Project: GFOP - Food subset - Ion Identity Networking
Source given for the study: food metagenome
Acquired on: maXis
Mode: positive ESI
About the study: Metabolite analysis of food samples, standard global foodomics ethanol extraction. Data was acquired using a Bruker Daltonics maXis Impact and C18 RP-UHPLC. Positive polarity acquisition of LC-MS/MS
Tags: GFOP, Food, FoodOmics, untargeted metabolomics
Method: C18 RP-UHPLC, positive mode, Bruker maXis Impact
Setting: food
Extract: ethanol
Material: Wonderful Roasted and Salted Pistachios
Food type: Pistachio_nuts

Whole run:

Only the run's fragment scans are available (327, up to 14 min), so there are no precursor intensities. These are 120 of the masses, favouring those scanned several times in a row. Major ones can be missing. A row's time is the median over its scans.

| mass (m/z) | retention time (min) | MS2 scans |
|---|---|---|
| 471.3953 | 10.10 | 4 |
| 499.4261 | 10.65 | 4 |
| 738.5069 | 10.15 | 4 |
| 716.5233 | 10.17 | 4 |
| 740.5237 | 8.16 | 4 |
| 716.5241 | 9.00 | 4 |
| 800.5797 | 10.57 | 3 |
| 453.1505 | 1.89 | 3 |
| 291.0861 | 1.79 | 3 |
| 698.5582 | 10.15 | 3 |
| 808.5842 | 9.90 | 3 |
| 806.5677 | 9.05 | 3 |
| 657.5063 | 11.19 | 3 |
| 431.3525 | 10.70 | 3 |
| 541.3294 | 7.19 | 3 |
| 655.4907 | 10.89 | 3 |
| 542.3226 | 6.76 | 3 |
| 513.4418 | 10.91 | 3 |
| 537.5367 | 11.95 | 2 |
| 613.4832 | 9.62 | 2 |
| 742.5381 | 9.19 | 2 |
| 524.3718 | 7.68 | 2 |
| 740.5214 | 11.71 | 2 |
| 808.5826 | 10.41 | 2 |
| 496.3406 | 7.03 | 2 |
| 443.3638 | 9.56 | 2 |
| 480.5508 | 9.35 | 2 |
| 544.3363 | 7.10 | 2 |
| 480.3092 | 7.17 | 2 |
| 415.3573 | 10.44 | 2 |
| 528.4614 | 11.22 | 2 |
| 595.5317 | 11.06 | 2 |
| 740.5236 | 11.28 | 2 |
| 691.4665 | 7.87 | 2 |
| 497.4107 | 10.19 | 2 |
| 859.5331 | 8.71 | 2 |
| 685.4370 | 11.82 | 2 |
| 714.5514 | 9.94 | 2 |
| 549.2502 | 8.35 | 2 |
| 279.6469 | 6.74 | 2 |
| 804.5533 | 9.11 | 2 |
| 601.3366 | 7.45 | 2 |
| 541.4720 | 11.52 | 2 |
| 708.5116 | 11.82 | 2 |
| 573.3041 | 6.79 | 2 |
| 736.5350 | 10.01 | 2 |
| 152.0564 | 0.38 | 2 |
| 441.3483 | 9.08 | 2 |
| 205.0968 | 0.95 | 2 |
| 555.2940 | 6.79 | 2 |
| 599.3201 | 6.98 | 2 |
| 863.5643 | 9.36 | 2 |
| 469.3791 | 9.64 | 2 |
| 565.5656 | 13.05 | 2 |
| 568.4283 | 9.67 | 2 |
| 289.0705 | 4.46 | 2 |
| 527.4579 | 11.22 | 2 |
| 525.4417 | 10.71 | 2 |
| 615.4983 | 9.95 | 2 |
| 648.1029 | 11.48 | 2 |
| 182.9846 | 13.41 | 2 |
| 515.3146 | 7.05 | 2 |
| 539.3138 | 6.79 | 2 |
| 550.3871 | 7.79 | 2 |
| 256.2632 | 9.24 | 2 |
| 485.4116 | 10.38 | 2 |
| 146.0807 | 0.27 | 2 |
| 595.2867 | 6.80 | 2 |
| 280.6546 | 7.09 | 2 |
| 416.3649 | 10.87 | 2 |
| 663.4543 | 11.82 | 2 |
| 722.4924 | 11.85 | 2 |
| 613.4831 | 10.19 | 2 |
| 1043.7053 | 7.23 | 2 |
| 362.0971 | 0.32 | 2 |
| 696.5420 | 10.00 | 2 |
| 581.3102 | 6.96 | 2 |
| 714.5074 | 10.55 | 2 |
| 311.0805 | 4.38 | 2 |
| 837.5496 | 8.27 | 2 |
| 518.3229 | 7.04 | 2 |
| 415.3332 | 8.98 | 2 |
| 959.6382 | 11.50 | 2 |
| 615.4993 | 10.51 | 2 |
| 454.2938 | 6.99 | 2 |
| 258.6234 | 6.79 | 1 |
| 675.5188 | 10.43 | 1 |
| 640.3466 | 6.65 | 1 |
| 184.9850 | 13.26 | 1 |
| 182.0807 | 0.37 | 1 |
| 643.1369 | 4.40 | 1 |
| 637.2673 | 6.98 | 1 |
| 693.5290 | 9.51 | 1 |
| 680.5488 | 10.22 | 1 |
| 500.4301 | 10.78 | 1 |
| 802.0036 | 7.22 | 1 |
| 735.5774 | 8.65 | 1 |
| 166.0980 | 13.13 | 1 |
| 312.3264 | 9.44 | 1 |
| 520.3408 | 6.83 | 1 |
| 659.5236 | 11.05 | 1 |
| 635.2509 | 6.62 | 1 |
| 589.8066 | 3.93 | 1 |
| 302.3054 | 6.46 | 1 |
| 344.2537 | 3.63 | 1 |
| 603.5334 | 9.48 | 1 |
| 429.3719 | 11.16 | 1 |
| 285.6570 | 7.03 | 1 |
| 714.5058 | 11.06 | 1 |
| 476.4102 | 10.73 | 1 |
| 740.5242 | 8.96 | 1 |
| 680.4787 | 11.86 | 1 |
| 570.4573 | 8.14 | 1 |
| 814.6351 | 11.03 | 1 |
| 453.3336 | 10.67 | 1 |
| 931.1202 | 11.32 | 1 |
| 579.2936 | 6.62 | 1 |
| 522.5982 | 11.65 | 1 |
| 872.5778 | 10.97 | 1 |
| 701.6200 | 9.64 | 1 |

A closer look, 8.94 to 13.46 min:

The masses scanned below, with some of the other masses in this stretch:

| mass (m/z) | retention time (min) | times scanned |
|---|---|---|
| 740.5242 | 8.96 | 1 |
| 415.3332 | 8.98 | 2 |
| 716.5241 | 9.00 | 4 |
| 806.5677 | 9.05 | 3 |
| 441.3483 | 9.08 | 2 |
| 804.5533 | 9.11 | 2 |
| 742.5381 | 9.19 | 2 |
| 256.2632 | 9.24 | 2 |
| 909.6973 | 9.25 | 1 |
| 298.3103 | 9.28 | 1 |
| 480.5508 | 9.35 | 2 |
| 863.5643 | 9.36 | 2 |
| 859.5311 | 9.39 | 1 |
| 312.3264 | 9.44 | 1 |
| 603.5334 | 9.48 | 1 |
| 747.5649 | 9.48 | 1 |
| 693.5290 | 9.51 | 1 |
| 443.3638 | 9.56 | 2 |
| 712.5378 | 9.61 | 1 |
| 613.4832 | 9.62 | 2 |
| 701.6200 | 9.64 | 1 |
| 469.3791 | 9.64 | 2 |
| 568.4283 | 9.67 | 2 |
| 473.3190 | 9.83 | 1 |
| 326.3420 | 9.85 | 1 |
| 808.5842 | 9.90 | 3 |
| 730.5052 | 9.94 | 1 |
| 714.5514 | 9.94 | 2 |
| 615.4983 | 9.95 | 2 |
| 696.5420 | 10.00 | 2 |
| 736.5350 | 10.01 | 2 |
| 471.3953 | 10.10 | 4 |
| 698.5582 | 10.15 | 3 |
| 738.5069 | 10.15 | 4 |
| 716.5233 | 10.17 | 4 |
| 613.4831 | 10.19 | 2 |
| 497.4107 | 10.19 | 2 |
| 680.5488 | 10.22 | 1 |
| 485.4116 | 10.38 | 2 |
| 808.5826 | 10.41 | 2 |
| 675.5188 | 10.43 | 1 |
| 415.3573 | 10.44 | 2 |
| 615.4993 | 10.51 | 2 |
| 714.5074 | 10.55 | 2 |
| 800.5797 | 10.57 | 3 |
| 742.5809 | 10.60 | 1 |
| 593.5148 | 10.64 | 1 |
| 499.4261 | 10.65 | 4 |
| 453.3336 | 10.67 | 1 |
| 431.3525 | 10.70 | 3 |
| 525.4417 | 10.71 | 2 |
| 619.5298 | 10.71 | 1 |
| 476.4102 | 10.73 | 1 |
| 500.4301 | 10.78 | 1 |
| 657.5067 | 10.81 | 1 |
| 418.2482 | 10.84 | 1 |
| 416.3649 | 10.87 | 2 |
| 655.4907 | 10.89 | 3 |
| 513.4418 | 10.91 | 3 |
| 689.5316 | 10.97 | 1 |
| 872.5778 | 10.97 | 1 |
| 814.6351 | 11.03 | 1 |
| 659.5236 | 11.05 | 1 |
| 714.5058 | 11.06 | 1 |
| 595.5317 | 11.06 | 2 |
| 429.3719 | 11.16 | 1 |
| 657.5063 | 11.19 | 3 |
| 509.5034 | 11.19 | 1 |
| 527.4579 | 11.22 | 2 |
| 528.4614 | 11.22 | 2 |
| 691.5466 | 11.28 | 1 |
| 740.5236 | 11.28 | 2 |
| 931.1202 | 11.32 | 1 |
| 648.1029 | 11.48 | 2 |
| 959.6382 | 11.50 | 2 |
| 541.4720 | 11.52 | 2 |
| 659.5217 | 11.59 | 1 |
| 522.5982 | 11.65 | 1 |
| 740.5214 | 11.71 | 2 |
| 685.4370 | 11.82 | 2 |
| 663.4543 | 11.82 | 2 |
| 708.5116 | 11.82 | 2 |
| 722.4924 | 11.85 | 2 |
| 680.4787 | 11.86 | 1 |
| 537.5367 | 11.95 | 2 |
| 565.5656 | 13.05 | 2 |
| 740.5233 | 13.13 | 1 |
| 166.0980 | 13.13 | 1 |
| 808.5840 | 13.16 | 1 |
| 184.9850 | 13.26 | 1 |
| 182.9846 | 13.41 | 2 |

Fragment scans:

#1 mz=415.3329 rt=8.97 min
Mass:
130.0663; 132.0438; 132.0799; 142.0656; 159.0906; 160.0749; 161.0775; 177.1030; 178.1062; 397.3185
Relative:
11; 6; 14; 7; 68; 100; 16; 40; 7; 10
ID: [M+H]+ of C26H42N2O2; a weak lead is C16 0 N-Acyl Serotonin, CCCCCCCCCCCCCCCC(=O)NCCc1c[nH]c2ccc(O)cc12 or something close to it. Likely class: Indoles and derivatives.
Annotated peaks:
- 397.3185 C26H41N2O+
- 177.1030 C10H13N2O+
- 160.0749 C10H10NO+
- 159.0906 C10H11N2+
- 142.0656 C10H8N+
- 132.0799 C9H10N+
- 132.0438 C8H6NO+

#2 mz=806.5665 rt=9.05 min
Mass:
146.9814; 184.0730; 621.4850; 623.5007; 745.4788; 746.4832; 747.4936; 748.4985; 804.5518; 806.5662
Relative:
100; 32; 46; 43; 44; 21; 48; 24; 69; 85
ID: The ion is C46H81NO8P+. Likely class: Glycerophospholipids. This scan alone may not settle the call.
Annotated peaks:
- 806.5662 C46H81NO8P+ precursor
- 748.4985 C43H73O8P+•
- 747.4936 C43H72O8P+
- 184.0730 C5H15NO4P+

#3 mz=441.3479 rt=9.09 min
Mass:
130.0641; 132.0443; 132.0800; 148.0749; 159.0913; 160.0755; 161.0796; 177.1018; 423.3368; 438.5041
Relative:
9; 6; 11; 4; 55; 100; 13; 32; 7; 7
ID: [M+H]+ of C28H44N2O2. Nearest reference: FA 18:1 amide of serotonin; the fit is partial. The chain is known only by its carbons and double bonds. Compound class: N-acyl amide.
Annotated peaks:
- 423.3368 C28H43N2O+
- 177.1018 C10H13N2O+
- 160.0755 C10H10NO+
- 159.0913 C10H11N2+
- 148.0749 C9H10NO+
- 132.0800 C9H10N+
- 132.0443 C8H6NO+
- 130.0641 C9H8N+

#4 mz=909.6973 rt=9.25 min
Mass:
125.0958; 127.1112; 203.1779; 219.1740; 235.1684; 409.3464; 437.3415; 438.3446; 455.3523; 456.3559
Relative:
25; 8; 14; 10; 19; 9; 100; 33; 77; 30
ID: Tentative composition C60H93O6+.
Annotated peaks:
- 455.3523 C30H47O3+
- 437.3415 C30H45O2+
- 409.3464 C29H45O+
- 235.1684 C15H23O2+
- 219.1740 C15H23O+
- 203.1779 C15H23+
- 127.1112 C8H15O+
- 125.0958 C8H13O+

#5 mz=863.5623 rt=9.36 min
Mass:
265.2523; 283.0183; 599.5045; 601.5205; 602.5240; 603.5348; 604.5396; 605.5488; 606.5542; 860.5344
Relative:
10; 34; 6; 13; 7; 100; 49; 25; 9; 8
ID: C45H84O13P+; most likely C45H83O13P as [M+H]+. No structure assigned.
Annotated peaks:
- 605.5488 C39H73O4+
- 603.5348 C39H71O4+
- 601.5205 C39H69O4+
- 599.5045 C39H67O4+
- 265.2523 C18H33O+

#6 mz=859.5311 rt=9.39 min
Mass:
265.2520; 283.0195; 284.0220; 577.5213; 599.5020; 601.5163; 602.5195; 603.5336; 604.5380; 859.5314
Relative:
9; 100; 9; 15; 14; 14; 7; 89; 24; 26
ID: Tentative composition C43H81NaO13P+.
Annotated peaks:
- 859.5314 C43H81NaO13P+ precursor
- 577.5213 C37H69O4+
- 265.2520 C18H33O+

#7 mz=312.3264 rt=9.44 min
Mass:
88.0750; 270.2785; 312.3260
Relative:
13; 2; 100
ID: Tentative composition C20H42NO+.
Annotated peaks:
- 312.3260 C20H42NO+ precursor
- 270.2785 C17H36NO+
- 88.0750 C4H10NO+

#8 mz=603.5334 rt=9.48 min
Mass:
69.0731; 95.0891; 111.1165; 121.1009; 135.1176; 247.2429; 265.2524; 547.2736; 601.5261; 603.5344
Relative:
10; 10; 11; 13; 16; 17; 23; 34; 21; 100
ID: Tentative composition C39H71O4+.
Annotated peaks:
- 603.5344 C39H71O4+ precursor
- 265.2524 C18H33O+
- 247.2429 C18H31+
- 135.1176 C10H15+
- 121.1009 C9H13+
- 111.1165 C8H15+

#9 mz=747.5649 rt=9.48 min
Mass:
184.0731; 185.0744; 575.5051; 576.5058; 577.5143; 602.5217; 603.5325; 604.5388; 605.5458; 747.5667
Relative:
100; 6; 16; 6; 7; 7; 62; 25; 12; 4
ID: Tentative composition C40H80N2O8P+. Another ion of the same compound would help confirm this.
Annotated peaks:
- 747.5667 C40H80N2O8P+ precursor
- 575.5051 C37H67O4+
- 184.0731 C5H15NO4P+

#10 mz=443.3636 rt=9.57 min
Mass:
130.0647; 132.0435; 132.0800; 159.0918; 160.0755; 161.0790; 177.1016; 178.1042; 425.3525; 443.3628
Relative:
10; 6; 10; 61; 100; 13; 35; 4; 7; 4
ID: C28H47N2O2+; most likely C28H46N2O2 as [M+H]+. No structure assigned. Likely class: Indoles and derivatives.
Annotated peaks:
- 443.3628 C28H47N2O2+ precursor
- 425.3525 C28H45N2O+
- 177.1016 C10H13N2O+
- 160.0755 C10H10NO+
- 159.0918 C10H11N2+
- 132.0800 C9H10N+
- 132.0435 C8H6NO+
- 130.0647 C9H8N+

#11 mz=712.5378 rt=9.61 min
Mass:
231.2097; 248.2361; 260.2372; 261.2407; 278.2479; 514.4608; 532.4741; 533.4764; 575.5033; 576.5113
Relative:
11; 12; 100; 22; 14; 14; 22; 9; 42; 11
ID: Tentatively the lipid HexCer 34:3;O3 (C40H73NO9, [M+H]+).
Annotated peaks:
- 576.5113 C37H68O4+•
- 575.5033 C37H67O4+
- 532.4741 C34H62NO3+
- 514.4608 C34H60NO2+
- 278.2479 C18H32NO+
- 260.2372 C18H30N+
- 248.2361 C17H30N+
- 231.2097 C17H27+

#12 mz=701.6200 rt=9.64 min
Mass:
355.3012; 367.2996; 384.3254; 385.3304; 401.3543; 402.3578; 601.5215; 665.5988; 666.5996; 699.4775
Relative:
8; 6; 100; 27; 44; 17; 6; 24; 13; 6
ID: Tentative composition C44H81N2O4+. Likely class: Fatty Acyls.
Ranked candidates for C44H80N2O4 [M+H]+:
- CCCCCCC(O)CCCCCCCCCCC(=O)NCc1cccc(CNC(=O)CCCCCCCCCCC(O)CCCCCC)c1: 28%
- CCCCCCC(O)CCCCCCCCCCC(=O)NCc1ccc(CNC(=O)CCCCCCCCCCC(O)CCCCCC)cc1: 17%
- CCCCCCCC(O)CCCCCCCCCC(=O)NCc1cccc(CNC(=O)CCCCCCCCCC(O)CCCCCCC)c1: 3%
- other: 52%
Annotated peaks:
- 665.5988 C44H77N2O2+
- 401.3543 C26H45N2O+
- 384.3254 C26H42NO+
- 367.2996 C26H39O+
- 355.3012 C25H39O+

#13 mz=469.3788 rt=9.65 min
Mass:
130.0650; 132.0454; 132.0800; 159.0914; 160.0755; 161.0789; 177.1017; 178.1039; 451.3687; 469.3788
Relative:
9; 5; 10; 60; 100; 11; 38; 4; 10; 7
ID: C30H49N2O2+; most likely C30H48N2O2 as [M+H]+. No structure assigned. Likely class: Indoles and derivatives.
Annotated peaks:
- 469.3788 C30H49N2O2+ precursor
- 451.3687 C30H47N2O+
- 177.1017 C10H13N2O+
- 160.0755 C10H10NO+
- 159.0914 C10H11N2+
- 132.0800 C9H10N+
- 130.0650 C9H8N+

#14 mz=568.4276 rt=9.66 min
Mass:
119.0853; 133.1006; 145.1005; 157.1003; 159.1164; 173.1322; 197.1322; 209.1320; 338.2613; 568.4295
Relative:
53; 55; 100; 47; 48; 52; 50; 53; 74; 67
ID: Tentative formulas, best first: C36H59NO2P+ 0.09. Small ions: 173.1322 C13H17+, 159.1164 C12H15+, 157.1003 C12H13+, 145.1005 C11H13+, 133.1006 C10H13+, 119.0853 C9H11+.

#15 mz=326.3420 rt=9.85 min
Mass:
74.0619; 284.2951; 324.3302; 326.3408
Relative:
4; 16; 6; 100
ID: The ion is C21H44NO+. This scan alone may not settle the call.
Ranked candidates for C21H43NO [M+H]+:
- N-propyloctadecanamide, CCCCCCCCCCCCCCCCCC(=O)NCCC: 13%
- N-propan-2-yloctadecanamide, CCCCCCCCCCCCCCCCCC(=O)NC(C)C: 3%
- other: 84%
Annotated peaks:
- 326.3408 C21H44NO+ precursor
- 284.2951 C18H38NO+

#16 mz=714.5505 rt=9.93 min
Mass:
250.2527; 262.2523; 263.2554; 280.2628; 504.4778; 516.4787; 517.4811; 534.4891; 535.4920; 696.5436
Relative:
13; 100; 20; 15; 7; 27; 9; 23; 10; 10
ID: Tentatively the lipid HexCer 34:2;O3 (C40H75NO9, [M+H]+).
Annotated peaks:
- 696.5436 C40H74NO8+
- 534.4891 C34H64NO3+
- 516.4787 C34H62NO2+
- 504.4778 C33H62NO2+
- 280.2628 C18H34NO+
- 262.2523 C18H32N+
- 250.2527 C17H32N+

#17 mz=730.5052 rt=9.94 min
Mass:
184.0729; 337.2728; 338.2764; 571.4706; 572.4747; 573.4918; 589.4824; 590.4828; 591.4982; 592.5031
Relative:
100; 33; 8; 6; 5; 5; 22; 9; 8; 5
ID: Tentative composition C39H73NO9P+.
Annotated peaks:
- 591.4982 C37H67O5+
- 589.4824 C37H65O5+
- 571.4706 C37H63O4+
- 337.2728 C21H37O3+
- 184.0729 C5H15NO4P+

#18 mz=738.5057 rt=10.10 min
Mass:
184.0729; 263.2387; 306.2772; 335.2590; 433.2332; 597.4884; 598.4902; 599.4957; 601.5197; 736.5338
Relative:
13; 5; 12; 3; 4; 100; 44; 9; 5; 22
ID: Tentative composition C39H74NNaO8P+. Likely class: Glycerophospholipids. Another ion of the same compound would help confirm this.

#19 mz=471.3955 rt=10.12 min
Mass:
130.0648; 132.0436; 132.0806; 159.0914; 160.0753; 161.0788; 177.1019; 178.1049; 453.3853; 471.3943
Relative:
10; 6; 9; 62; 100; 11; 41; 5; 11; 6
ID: C30H50N2O2, [M+H]+: N-arachinoyl-5-hydroxytryptamide or an isomer (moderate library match). C(C)CCCCCCCCCCCCCCCCCC(=O)NCCc1c[nH]c2ccc(O)cc12 Chain isomers are possible.
Annotated peaks:
- 471.3943 C30H51N2O2+ precursor
- 453.3853 C30H49N2O+
- 177.1019 C10H13N2O+
- 160.0753 C10H10NO+
- 159.0914 C10H11N2+
- 132.0806 C9H10N+
- 132.0436 C8H6NO+
- 130.0648 C9H8N+

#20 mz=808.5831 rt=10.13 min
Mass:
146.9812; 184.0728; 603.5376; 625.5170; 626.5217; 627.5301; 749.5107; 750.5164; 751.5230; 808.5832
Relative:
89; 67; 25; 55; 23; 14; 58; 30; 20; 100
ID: Likely the lipid PC 36:2 (C44H84NO8P, [M+Na]+). Another ion of the same compound would help confirm this.
Annotated peaks:
- 808.5832 C44H84NNaO8P+ precursor
- 751.5230 C41H77NaO8P+
- 750.5164 C41H76NaO8P+•
- 749.5107 C41H75NaO8P+
- 146.9812 C2H5NaO4P+

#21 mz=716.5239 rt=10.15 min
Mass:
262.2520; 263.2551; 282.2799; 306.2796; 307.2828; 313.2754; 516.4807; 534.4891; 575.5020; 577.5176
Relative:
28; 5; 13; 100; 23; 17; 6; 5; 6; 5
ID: [M+H]+ of C39H74NO8P; a weak lead is LNAPE 16:0/N-18:2, CCCCCC=CCC=CCCCCCCCC(=O)NCCOP(=O)(O)OCC(O)COC(=O)CCCCCCCCCCCCCCC or something close to it. Likely class: Glycerophospholipids.
Annotated peaks:
- 577.5176 C37H69O4+
- 575.5020 C37H67O4+
- 534.4891 C34H64NO3+
- 313.2754 C22H35N+•
- 306.2796 C20H36NO+
- 282.2799 C18H36NO+
- 262.2520 C18H32N+

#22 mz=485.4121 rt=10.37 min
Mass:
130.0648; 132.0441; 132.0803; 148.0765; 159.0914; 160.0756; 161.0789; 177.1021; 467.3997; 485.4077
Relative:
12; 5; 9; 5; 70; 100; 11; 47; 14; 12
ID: [M+H]+ of C31H52N2O2; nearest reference CCCCCCCCCCCCCCCCCCCCC(=O)NCCc1c[nH]c2ccc(O)cc12, or a close isomer. Branching and double-bond position are not determined by this spectrum.
Annotated peaks:
- 485.4077 C31H53N2O2+ precursor
- 177.1021 C10H13N2O+
- 160.0756 C10H10NO+
- 148.0765 C9H10NO+
- 132.0803 C9H10N+

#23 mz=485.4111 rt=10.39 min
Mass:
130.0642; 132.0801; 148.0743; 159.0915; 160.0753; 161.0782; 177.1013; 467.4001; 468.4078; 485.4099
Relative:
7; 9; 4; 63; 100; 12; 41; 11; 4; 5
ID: Likely N-[2-(5-hydroxy-1H-indol-3-yl)ethyl]henicosanamide, CCCCCCCCCCCCCCCCCCCCC(=O)NCCc1c[nH]c2ccc(O)cc12 or a close isomer (C31H52N2O2, [M+H]+). Likely class: Indoles and derivatives.
Annotated peaks:
- 485.4099 C31H53N2O2+ precursor
- 467.4001 C31H51N2O+
- 177.1013 C10H13N2O+
- 160.0753 C10H10NO+
- 159.0915 C10H11N2+
- 148.0743 C9H10NO+
- 132.0801 C9H10N+
- 130.0642 C9H8N+

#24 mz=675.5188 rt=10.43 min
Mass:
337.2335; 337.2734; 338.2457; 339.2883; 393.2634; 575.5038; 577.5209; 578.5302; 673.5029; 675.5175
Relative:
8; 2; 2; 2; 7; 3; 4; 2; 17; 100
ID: The ion is C39H72NaO7+.
Annotated peaks:
- 675.5175 C39H72NaO7+ precursor
- 577.5209 C37H69O4+
- 575.5038 C37H67O4+
- 393.2634 C23H37O5+
- 338.2457 C20H34O4+•
- 337.2734 C21H37O3+
- 337.2335 C18H34NaO4+

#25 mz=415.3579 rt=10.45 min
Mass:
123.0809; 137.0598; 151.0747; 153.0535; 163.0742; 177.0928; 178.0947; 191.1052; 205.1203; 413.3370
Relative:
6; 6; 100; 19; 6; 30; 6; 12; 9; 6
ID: Tentative composition C28H47O2+.
Ranked candidates for C28H46O2 [M+H]+:
- CC(C)=CCCC(C)CCCC(C)CCCC1(C)CCc2c(C)c(O)cc(C)c2O1: 19%
- CC(C)=CCCC(C)CCCC(C)CCCC1(C)CCc2cc(O)c(C)c(C)c2O1: 18%
- other: 63%
Annotated peaks:
- 191.1052 C12H15O2+
- 163.0742 C10H11O2+
- 151.0747 C9H11O2+
- 137.0598 C8H9O2+
- 123.0809 C8H11O+

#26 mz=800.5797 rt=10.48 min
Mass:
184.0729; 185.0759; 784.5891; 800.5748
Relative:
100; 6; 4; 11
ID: Likely the lipid PC 36:3;O (C44H82NO9P, [M+H]+).
Annotated peaks:
- 800.5748 C44H83NO9P+ precursor
- 184.0729 C5H15NO4P+

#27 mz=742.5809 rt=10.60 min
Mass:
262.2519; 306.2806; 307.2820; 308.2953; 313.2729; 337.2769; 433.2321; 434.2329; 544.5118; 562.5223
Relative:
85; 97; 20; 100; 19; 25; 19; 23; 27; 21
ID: C42H80NO9+; most likely C42H79NO9 as [M+H]+. No structure assigned. Likely class: Sphingolipids.
Annotated peaks:
- 433.2321 C20H35NO9+•
- 337.2769 C24H35N+•
- 313.2729 C19H37O3+
- 308.2953 C20H38NO+
- 306.2806 C20H36NO+
- 262.2519 C18H32N+

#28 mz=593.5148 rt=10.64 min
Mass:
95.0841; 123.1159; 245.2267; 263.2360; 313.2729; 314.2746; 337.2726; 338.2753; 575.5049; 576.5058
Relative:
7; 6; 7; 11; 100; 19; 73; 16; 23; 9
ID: Tentative composition C37H69O5+.
Annotated peaks:
- 575.5049 C37H67O4+
- 337.2726 C21H37O3+
- 313.2729 C19H37O3+
- 263.2360 C18H31O+
- 245.2267 C18H29+
- 123.1159 C9H15+

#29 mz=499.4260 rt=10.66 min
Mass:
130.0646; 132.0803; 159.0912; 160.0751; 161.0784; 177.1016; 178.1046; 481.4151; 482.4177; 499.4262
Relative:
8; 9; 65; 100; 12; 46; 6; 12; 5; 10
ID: [M+H]+ of N-behenoyl-5-hydroxytryptamide (C32H54N2O2); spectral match. CCCCCCCCCCCCCCCCCCCCCC(=O)NCCc1c[nH]c2ccc(O)cc12 Chain, branch and double-bond positions are not determined. Class: Organoheterocyclic compounds / Indoles and derivatives.
Annotated peaks:
- 499.4262 C32H55N2O2+ precursor
- 481.4151 C32H53N2O+
- 177.1016 C10H13N2O+
- 160.0751 C10H10NO+
- 159.0912 C10H11N2+
- 132.0803 C9H10N+
- 130.0646 C9H8N+

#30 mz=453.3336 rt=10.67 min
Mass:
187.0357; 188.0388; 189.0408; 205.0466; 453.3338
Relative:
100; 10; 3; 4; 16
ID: Tentative composition C28H46NaO3+.
Ranked candidates for C28H46O3 [M+Na]+:
- Cc1c(O)cc2c(c1C=O)OC(C)(CCCC(C)CCCC(C)CCCC(C)C)CC2: 11%
- Cc1cc(O)c(C=O)c2c1OC(C)(CCCC(C)CCCC(C)CCCC(C)C)CC2: 10%
- CC(=O)c1c(O)ccc2c1OC(C)(CCCC(C)CCCC(C)CCCC(C)C)CC2: 6%
- CC(=O)c1cc2c(cc1O)OC(C)(CCCC(C)CCCC(C)CCCC(C)C)CC2: 4%
- other: 69%
Annotated peaks:
- 453.3338 C28H46NaO3+ precursor
- 187.0357 C9H8NaO3+

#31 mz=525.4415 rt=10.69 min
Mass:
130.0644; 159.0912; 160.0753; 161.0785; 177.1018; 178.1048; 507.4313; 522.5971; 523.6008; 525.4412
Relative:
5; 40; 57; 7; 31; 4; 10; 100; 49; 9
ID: C34H57N2O2+; most likely C34H56N2O2 as [M+H]+. No structure assigned. Much of the strong signal is not assigned to this ion.

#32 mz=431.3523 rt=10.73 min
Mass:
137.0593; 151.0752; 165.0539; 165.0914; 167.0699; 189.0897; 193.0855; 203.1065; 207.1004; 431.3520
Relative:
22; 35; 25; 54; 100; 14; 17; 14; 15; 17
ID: C28H47O3+; most likely C28H46O3 as [M+H]+. No structure assigned.
Ranked candidates for C28H46O3 [M+H]+:
- CC1=C(C)C2=C(CCC(C)(CCCC(C)CCCC(C)CCCC(C)C)O2)C(=O)C1=O: 11%
- CC(=CCC1=C(O)C(C)=C(C)C(=O)C1=O)CCCC(C)CCCC(C)CCCC(C)C: 6%
- Cc1c(O)cc2c(c1C)OC(C)(CCCC(C)CCCC(C)CCCC(C)C)CC2=O: 5%
- Cc1c(O)cc2c(c1C=O)OC(C)(CCCC(C)CCCC(C)CCCC(C)C)CC2: 3%
- other: 75%
Annotated peaks:
- 431.3520 C28H47O3+ precursor
- 207.1004 C12H15O3+
- 203.1065 C13H15O2+
- 193.0855 C11H13O3+
- 189.0897 C12H13O2+
- 167.0699 C9H11O3+
- 165.0914 C10H13O2+
- 165.0539 C9H9O3+
- 151.0752 C9H11O2+
- 137.0593 C8H9O2+

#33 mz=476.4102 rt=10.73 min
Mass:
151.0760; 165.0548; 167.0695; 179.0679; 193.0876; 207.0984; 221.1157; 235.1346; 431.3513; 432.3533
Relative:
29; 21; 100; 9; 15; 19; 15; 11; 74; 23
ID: Tentative formulas, best first: C30H54NO3+ 0.74. If right, neutral C30H53NO3, [M+H]+. Assuming C30H54NO3+: fragment formulas: 431.3513 C28H47O3+, 221.1157 C13H17O3+, 167.0695 C9H11O3+, 165.0548 C9H9O3+, 151.0760 C9H11O2+. Neutral losses: C2H7N to 431.3513.

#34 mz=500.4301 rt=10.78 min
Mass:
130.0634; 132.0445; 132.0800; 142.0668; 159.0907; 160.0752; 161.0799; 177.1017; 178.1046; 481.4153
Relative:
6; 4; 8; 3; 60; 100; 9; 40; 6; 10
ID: Small ions: 159.0907 C10H11N2+, 132.0800 C9H10N+. Often a marker: 159.0907 (tryptophan immonium); isomers are possible.

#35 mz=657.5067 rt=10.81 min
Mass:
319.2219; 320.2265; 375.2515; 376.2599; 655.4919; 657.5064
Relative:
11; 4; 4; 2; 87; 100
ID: The ion is C39H70NaO6+.

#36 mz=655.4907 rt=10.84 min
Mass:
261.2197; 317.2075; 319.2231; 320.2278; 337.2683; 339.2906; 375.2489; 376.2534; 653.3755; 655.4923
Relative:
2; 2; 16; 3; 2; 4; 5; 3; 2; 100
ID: C39H68NaO6+; most likely C39H68O6 as [M+Na]+. No structure assigned.
Annotated peaks:
- 655.4923 C39H68NaO6+ precursor
- 375.2489 C21H36NaO4+
- 339.2906 C21H39O3+
- 319.2231 C18H32NaO3+
- 317.2075 C18H30NaO3+

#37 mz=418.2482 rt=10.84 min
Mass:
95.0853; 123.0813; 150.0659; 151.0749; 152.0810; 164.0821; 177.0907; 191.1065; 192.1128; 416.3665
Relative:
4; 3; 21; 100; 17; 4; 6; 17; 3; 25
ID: Tentative formulas, best first: C26H32N3O2+ 0.36.

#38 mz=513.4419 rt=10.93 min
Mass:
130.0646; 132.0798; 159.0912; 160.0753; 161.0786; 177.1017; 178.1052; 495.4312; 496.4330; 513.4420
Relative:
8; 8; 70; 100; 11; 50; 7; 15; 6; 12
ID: Likely N-[2-(5-hydroxy-1H-indol-3-yl)ethyl]tricosanamide, CCCCCCCCCCCCCCCCCCCCCCC(=O)NCCc1c[nH]c2ccc(O)cc12 or a close isomer (C33H56N2O2, [M+H]+). Likely class: Indoles and derivatives.
Annotated peaks:
- 513.4420 C33H57N2O2+ precursor
- 495.4312 C33H55N2O+
- 177.1017 C10H13N2O+
- 160.0753 C10H10NO+
- 159.0912 C10H11N2+
- 132.0798 C9H10N+
- 130.0646 C9H8N+

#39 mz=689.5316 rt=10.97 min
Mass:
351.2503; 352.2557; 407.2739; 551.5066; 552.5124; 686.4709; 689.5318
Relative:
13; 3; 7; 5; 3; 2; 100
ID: Tentative composition C40H74NaO7+.
Annotated peaks:
- 689.5318 C40H74NaO7+ precursor
- 407.2739 C22H40NaO5+

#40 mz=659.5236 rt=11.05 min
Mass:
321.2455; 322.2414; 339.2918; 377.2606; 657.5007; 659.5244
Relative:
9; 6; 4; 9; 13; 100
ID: The ion is C39H72NaO6+. This scan alone may not settle the call.

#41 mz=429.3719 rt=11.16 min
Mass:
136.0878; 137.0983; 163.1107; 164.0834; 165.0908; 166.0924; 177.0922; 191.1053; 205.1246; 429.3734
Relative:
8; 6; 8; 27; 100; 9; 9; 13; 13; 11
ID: C29H49O2+; most likely C29H48O2 as [M+H]+. No structure assigned. Likely class: Prenol lipids.
Annotated peaks:
- 429.3734 C29H49O2+ precursor
- 191.1053 C12H15O2+
- 165.0908 C10H13O2+
- 164.0834 C10H12O2+•
- 163.1107 C11H15O+

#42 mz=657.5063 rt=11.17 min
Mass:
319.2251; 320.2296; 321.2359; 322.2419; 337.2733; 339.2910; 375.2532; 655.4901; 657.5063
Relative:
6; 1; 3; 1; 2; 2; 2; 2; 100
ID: Tentative composition C39H70NaO6+.
Annotated peaks:
- 657.5063 C39H70NaO6+ precursor
- 375.2532 C23H35O4+
- 339.2910 C21H39O3+
- 337.2733 C21H37O3+

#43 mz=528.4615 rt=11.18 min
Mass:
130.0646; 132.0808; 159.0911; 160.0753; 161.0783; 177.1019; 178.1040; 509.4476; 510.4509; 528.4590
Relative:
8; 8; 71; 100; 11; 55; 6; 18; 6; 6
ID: [M+H]+ of C34H58N2O2; a weak lead is N-lignoceroyl-5-hydroxytryptamide, CCCCCCCCCCCCCCCCCCCCCCCC(=O)NCCc1c[nH]c2ccc(O)cc12 or something close to it. Likely class: Indoles and derivatives. The selected precursor is its M+1 isotope peak.

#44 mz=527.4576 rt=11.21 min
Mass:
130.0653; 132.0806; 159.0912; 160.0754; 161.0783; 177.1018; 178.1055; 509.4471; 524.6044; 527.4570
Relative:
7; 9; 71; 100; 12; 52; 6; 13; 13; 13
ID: Likely N-lignoceroyl-5-hydroxytryptamide, CCCCCCCCCCCCCCCCCCCCCCCC(=O)NCCc1c[nH]c2ccc(O)cc12 or a close isomer (C34H58N2O2, [M+H]+). Likely class: Indoles and derivatives.
Annotated peaks:
- 527.4570 C34H59N2O2+ precursor
- 509.4471 C34H57N2O+
- 177.1018 C10H13N2O+
- 160.0754 C10H10NO+
- 159.0912 C10H11N2+
- 132.0806 C9H10N+
- 130.0653 C9H8N+

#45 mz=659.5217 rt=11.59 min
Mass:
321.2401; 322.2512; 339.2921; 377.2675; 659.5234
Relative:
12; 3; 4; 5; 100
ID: C39H72NaO6+; most likely C39H72O6 as [M+Na]+. No structure assigned. This scan alone may not settle the call.
Ranked candidates for C39H72O6 [M+Na]+:
- CCCCCCC(O)CC=CCCCCCCCC(=O)OCCCOC(=O)CCCCCCCC=CCC(O)CCCCCC: 9%
- CCCCCCC(O)CC=CCCCCCCCC(=O)OCC(C)OC(=O)CCCCCCCC=CCC(O)CCCCCC: 5%
- other: 86%
Annotated peaks:
- 659.5234 C39H72NaO6+ precursor
- 322.2512 C20H34O3+•

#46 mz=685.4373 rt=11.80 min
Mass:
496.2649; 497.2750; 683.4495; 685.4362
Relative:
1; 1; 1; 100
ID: Tentative composition C42H63NaO4P+. Another ion of the same compound would help confirm this.

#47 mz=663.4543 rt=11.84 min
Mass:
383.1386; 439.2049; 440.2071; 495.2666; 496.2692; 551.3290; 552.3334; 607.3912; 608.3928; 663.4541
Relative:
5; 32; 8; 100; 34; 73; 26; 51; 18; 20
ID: [M+H]+, C42H63O4P, CC(C)(C)c1ccc(OP(=O)(Oc2ccc(C(C)(C)C)cc2C(C)(C)C)Oc2ccc(C(C)(C)C)cc2C(C)(C)C)c(C(C)(C)C)c1, Tris(2,4-di-tert-butylphenyl)phosphate [level 2]. Class: Organic phosphoric acids and derivatives.
Annotated peaks:
- 663.4541 C42H64O4P+ precursor
- 607.3912 C38H56O4P+
- 551.3290 C34H48O4P+
- 495.2666 C30H40O4P+
- 439.2049 C26H32O4P+
- 383.1386 C22H24O4P+

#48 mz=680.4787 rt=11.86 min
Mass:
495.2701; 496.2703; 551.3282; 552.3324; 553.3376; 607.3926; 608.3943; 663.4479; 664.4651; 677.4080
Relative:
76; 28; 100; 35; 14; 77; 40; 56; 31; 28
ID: Appears at about the same time as scan 47, and together they fit one molecule, C42H63O4P, as [M+H]+ there and [M+NH4]+ here. Likely Tris(2,4-di-tert-butylphenyl)phosphate, CC(C)(C)c1ccc(OP(=O)(Oc2ccc(C(C)(C)C)cc2C(C)(C)C)Oc2ccc(C(C)(C)C)cc2C(C)(C)C)c(C(C)(C)C)c1 (C42H63O4P, [M+NH4]+). Likely class: Organic phosphoric acids and derivatives.
Ranked candidates for C42H63O4P [M+NH4]+:
- Tris(2,4-di-tert-butylphenyl)phosphate, CC(C)(C)c1ccc(OP(=O)(Oc2ccc(C(C)(C)C)cc2C(C)(C)C)Oc2ccc(C(C)(C)C)cc2C(C)(C)C)c(C(C)(C)C)c1: 79%
- other: 21%
Annotated peaks:
- 663.4479 C42H64O4P+
- 608.3943 C38H57O4P+•
- 607.3926 C38H56O4P+
- 551.3282 C34H48O4P+
- 496.2703 C30H41O4P+•

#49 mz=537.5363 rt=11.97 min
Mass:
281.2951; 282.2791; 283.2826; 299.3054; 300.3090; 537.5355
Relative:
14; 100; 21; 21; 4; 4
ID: [M+H]+ of C34H68N2O2; a weak lead is N-[2-(hexadecanoylamino)ethyl]hexadecanamide, CCCCCCCCCCCCCCCC(=O)NCCNC(=O)CCCCCCCCCCCCCCC or something close to it. Likely class: Fatty Acyls.
Annotated peaks:
- 537.5355 C34H69N2O2+ precursor
- 299.3054 C18H39N2O+
- 282.2791 C18H36NO+
- 281.2951 C18H37N2+

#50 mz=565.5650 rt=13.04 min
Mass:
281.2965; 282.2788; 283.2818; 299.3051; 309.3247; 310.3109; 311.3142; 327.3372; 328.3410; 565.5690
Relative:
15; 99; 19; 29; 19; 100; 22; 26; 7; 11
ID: Likely N-[2-(hexadecanoylamino)ethyl]octadecanamide, CCCCCCCCCCCCCCCCCC(=O)NCCNC(=O)CCCCCCCCCCCCCCC or a close isomer (C36H72N2O2, [M+H]+). Likely class: Fatty Acyls.
Annotated peaks:
- 565.5690 C36H73N2O2+ precursor
- 327.3372 C20H43N2O+
- 310.3109 C20H40NO+
- 309.3247 C20H41N2+
- 299.3051 C18H39N2O+
- 282.2788 C18H36NO+

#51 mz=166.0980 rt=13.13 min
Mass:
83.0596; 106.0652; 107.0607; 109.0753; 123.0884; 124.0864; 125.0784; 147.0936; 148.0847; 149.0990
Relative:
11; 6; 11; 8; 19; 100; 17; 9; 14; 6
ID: C8H12N3O+; most likely C8H11N3O as [M+H]+. No structure assigned.
Ranked candidates for C8H11N3O [M+H]+:
- N-(2,4-diaminophenyl)acetamide, CC(=O)Nc1ccc(N)cc1N: 6%
- CC(=O)Nc1ccc(C)c(N)n1 (in silico): 5%
- CC(=O)Nc1nc(N)ccc1C (in silico): 4%
- CC(=O)Nc1cc(C)cc(N)n1 (in silico): 4%
- other: 81%
Annotated peaks:
- 124.0864 C6H10N3+
- 109.0753 C6H9N2+
- 107.0607 C6H7N2+
- 106.0652 C7H8N+
- 83.0596 C4H7N2+

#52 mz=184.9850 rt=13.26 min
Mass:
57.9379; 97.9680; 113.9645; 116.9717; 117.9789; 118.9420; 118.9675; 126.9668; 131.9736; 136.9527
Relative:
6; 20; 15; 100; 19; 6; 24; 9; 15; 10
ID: Reads as inorganic or metal-containing ion.

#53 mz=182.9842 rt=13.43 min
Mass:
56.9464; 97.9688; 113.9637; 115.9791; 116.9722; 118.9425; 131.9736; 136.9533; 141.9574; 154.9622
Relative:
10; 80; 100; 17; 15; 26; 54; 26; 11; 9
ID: Reads as inorganic or metal-containing ion.

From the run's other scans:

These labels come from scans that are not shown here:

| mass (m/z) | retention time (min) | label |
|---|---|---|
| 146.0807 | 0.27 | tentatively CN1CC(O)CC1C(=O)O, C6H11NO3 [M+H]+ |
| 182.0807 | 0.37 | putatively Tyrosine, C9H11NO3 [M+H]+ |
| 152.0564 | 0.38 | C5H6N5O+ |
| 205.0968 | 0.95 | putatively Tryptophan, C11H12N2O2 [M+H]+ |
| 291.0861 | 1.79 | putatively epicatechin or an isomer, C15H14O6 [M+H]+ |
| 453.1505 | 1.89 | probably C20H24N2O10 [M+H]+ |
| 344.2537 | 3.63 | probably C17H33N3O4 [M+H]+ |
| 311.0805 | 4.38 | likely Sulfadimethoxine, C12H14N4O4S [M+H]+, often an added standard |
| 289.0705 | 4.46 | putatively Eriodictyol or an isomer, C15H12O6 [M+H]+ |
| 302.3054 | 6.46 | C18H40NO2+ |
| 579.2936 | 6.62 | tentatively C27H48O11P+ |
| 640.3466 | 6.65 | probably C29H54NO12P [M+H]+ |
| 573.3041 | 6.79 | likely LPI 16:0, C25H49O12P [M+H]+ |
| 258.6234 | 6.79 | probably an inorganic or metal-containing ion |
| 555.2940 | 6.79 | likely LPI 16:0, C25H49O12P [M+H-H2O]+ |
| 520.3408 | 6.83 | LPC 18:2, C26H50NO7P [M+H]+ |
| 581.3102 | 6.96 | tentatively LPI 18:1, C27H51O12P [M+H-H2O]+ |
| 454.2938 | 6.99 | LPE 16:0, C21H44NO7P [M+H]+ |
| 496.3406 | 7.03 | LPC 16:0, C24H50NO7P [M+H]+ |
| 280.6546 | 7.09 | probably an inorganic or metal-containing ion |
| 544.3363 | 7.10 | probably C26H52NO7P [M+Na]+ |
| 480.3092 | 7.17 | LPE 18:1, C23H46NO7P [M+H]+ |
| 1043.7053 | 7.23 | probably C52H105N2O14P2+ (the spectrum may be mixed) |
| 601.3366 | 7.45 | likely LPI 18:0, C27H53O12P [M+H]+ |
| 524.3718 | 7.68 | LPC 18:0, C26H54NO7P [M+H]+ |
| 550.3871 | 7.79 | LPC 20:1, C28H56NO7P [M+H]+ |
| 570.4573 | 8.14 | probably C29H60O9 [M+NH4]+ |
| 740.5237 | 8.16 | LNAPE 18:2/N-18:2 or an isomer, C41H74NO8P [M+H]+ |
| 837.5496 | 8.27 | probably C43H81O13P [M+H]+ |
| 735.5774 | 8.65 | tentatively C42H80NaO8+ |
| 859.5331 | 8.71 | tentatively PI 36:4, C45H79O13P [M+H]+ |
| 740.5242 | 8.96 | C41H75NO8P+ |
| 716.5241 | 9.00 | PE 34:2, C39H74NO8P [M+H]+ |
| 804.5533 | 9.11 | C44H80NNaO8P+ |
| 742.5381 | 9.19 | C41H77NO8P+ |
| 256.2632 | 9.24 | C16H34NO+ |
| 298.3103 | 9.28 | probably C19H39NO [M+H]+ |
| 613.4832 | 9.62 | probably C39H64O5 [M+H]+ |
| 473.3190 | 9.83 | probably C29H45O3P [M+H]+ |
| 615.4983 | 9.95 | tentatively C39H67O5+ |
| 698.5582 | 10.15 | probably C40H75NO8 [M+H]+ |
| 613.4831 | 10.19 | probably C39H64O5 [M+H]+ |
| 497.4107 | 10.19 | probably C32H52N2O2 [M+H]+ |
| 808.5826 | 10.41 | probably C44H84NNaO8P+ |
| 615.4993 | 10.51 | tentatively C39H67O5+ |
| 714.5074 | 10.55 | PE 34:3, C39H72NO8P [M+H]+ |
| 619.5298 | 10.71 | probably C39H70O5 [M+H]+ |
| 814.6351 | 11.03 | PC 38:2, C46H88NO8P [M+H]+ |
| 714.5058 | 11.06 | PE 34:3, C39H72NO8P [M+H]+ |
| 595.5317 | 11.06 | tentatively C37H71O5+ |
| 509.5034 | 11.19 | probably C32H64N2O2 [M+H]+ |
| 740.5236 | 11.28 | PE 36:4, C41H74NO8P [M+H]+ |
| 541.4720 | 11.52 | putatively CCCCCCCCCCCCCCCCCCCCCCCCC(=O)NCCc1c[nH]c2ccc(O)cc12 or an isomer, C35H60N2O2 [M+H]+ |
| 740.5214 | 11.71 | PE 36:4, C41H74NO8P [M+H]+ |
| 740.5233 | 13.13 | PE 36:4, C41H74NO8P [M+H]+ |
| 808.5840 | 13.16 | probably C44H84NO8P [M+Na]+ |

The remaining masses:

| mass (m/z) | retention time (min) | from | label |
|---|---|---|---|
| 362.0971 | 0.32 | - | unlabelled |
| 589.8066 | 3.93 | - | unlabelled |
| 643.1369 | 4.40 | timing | probably [2M+Na]+ of the molecule that gives 311.0805 (likely Sulfadimethoxine), often an added standard |
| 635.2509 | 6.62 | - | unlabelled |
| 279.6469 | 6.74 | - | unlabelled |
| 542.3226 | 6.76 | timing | probably [M+Na]+ of the molecule that gives 520.3408 (LPC 18:2) |
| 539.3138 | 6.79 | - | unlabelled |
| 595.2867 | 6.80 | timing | probably [M+Na]+ of the molecule that gives 573.3041 (likely LPI 16:0) |
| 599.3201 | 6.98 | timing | probably [M+H]+ of the molecule that gives 581.3102 (tentatively LPI 18:1) |
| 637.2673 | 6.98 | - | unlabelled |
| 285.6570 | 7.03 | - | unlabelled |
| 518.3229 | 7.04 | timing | probably [M+Na]+ of the molecule that gives 496.3406 (LPC 16:0) |
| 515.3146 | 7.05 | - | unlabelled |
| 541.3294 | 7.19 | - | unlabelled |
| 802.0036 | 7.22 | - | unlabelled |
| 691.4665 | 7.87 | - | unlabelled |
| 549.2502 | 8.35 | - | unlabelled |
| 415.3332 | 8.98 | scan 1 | tentatively C16 0 N-Acyl Serotonin or an isomer, C26H42N2O2 [M+H]+ |
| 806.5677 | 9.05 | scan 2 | probably C46H81NO8P+ |
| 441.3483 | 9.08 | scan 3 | tentatively FA 18:1 amide of serotonin or an isomer, C28H44N2O2 [M+H]+ |
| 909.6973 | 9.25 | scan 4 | tentatively C60H93O6+ |
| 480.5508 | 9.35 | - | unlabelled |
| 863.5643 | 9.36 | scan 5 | probably C45H83O13P [M+H]+ |
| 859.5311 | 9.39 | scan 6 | tentatively C43H81NaO13P+ |
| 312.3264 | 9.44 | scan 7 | tentatively C20H42NO+ |
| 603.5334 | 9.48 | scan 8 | tentatively C39H71O4+ |
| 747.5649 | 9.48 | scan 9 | tentatively C40H80N2O8P+ |
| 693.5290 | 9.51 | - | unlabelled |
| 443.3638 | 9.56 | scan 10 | probably C28H46N2O2 [M+H]+ |
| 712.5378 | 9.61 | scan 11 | tentatively HexCer 34:3;O3, C40H73NO9 [M+H]+ |
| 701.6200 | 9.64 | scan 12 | tentatively C44H81N2O4+ |
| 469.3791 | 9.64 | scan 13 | probably C30H48N2O2 [M+H]+ |
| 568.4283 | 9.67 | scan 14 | unlabelled |
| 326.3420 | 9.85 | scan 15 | probably C21H44NO+ |
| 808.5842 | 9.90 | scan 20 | likely PC 36:2, C44H84NO8P [M+Na]+ |
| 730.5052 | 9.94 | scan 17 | tentatively C39H73NO9P+ |
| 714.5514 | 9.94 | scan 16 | tentatively HexCer 34:2;O3, C40H75NO9 [M+H]+ |
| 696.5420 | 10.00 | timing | probably [M+H-H2O]+ of the molecule that gives 714.5514 (tentatively HexCer 34:2;O3) |
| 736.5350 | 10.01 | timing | probably [M+Na]+ of the molecule that gives 714.5514 (tentatively HexCer 34:2;O3) |
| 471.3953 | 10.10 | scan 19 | tentatively N-arachinoyl-5-hydroxytryptamide or an isomer, C30H50N2O2 [M+H]+ |
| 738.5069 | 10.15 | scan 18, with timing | probably [M+Na]+ of the molecule that gives 716.5233 (tentatively LNAPE 16:0/N-18:2 or an isomer) |
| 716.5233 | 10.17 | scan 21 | tentatively LNAPE 16:0/N-18:2 or an isomer, C39H74NO8P [M+H]+ |
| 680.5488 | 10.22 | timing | probably [M+H-H2O]+ of the molecule that gives 698.5582 (C40H75NO8) |
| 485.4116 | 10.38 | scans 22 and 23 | likely N-[2-(5-hydroxy-1H-indol-3-yl)ethyl]henicosanamide or an isomer, C31H52N2O2 [M+H]+ |
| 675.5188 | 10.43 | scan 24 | C39H72NaO7+ |
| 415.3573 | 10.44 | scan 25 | tentatively C28H47O2+ |
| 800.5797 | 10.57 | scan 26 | likely PC 36:3;O, C44H82NO9P [M+H]+ |
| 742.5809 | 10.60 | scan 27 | probably C42H79NO9 [M+H]+ |
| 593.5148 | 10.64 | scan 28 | tentatively C37H69O5+ |
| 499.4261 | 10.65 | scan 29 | putatively N-behenoyl-5-hydroxytryptamide or an isomer, C32H54N2O2 [M+H]+ |
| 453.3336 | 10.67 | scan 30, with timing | probably [M+Na]+ of the molecule that gives 431.3525 (C28H46O3) |
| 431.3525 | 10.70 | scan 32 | probably C28H46O3 [M+H]+ |
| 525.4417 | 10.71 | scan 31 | probably C34H56N2O2 [M+H]+ (the spectrum may be mixed) |
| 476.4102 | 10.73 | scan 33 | unlabelled |
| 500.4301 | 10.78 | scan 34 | unlabelled |
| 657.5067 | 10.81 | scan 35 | probably C39H70NaO6+ |
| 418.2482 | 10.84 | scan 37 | unlabelled |
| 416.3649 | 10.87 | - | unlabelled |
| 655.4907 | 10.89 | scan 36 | probably C39H68O6 [M+Na]+ |
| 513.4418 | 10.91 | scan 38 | likely N-[2-(5-hydroxy-1H-indol-3-yl)ethyl]tricosanamide or an isomer, C33H56N2O2 [M+H]+ |
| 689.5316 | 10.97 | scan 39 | tentatively C40H74NaO7+ |
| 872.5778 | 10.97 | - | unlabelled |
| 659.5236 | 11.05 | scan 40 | probably C39H72NaO6+ |
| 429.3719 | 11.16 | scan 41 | probably C29H48O2 [M+H]+ |
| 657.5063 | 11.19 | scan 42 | tentatively C39H70NaO6+ |
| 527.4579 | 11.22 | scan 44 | likely N-lignoceroyl-5-hydroxytryptamide or an isomer, C34H58N2O2 [M+H]+ |
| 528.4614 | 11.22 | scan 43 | perhaps an isotope peak of C34H59N2O2+ |
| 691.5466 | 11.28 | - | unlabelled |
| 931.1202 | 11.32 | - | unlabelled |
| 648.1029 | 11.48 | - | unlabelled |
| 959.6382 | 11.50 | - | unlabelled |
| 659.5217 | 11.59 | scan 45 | probably C39H72O6 [M+Na]+ |
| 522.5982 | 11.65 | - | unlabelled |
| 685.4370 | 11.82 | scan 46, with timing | probably [M+Na]+ of the molecule that gives 663.4543 (putatively Tris(2,4-di-tert-butylphenyl)phosphate), usually a lab contaminant |
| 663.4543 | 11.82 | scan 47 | putatively Tris(2,4-di-tert-butylphenyl)phosphate, C42H63O4P [M+H]+, usually a lab contaminant |
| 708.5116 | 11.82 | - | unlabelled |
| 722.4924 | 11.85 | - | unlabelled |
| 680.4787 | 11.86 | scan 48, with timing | probably [M+NH4]+ of the molecule that gives 663.4543 (putatively Tris(2,4-di-tert-butylphenyl)phosphate), usually a lab contaminant |
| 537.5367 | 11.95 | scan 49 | tentatively N-[2-(hexadecanoylamino)ethyl]hexadecanamide or an isomer, C34H68N2O2 [M+H]+, usually a lab contaminant |
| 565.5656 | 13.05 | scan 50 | likely N-[2-(hexadecanoylamino)ethyl]octadecanamide or an isomer, C36H72N2O2 [M+H]+, usually a lab contaminant |
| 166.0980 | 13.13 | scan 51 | probably C8H11N3O [M+H]+ |
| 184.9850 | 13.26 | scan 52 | probably an inorganic or metal-containing ion |
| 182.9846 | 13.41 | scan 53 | probably an inorganic or metal-containing ion |

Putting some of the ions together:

- At 4.38 min, 2 masses probably come from one molecule, likely Sulfadimethoxine (C12H14N4O4S), often an added standard: 311.0805 [M+H]+ and 643.1369 [2M+Na]+.
- At 6.79 min, 2 masses probably come from one molecule, likely LPI 16:0 (C25H49O12P): 573.3041 [M+H]+ and 595.2867 [M+Na]+.
- At 6.83 min, 2 masses probably come from one molecule, LPC 18:2 (C26H50NO7P): 520.3408 [M+H]+ and 542.3226 [M+Na]+.
- At 6.96 min, 2 masses probably come from one molecule, tentatively LPI 18:1 (C27H51O12P): 581.3102 [M+H-H2O]+ and 599.3201 [M+H]+.
- At 7.03 min, 2 masses probably come from one molecule, LPC 16:0 (C24H50NO7P): 496.3406 [M+H]+ and 518.3229 [M+Na]+.
- At 9.94 min, 3 masses probably come from one molecule, tentatively HexCer 34:2;O3 (C40H75NO9): 714.5514 [M+H]+, 736.5350 [M+Na]+ and 696.5420 [M+H-H2O]+.
- At 10.15 min, 2 masses probably come from one molecule, C40H75NO8: 698.5582 [M+H]+ and 680.5488 [M+H-H2O]+.
- At 10.17 min, 2 masses probably come from one molecule, tentatively LNAPE 16:0/N-18:2 or an isomer (C39H74NO8P): 716.5233 [M+H]+ and 738.5069 [M+Na]+.
- At 10.70 min, 2 masses probably come from one molecule, C28H46O3: 431.3525 [M+H]+ and 453.3336 [M+Na]+.
- At 11.82 min, 3 masses probably come from one molecule, putatively Tris(2,4-di-tert-butylphenyl)phosphate (C42H63O4P), usually a lab contaminant: 663.4543 [M+H]+, 685.4370 [M+Na]+ and 680.4787 [M+NH4]+.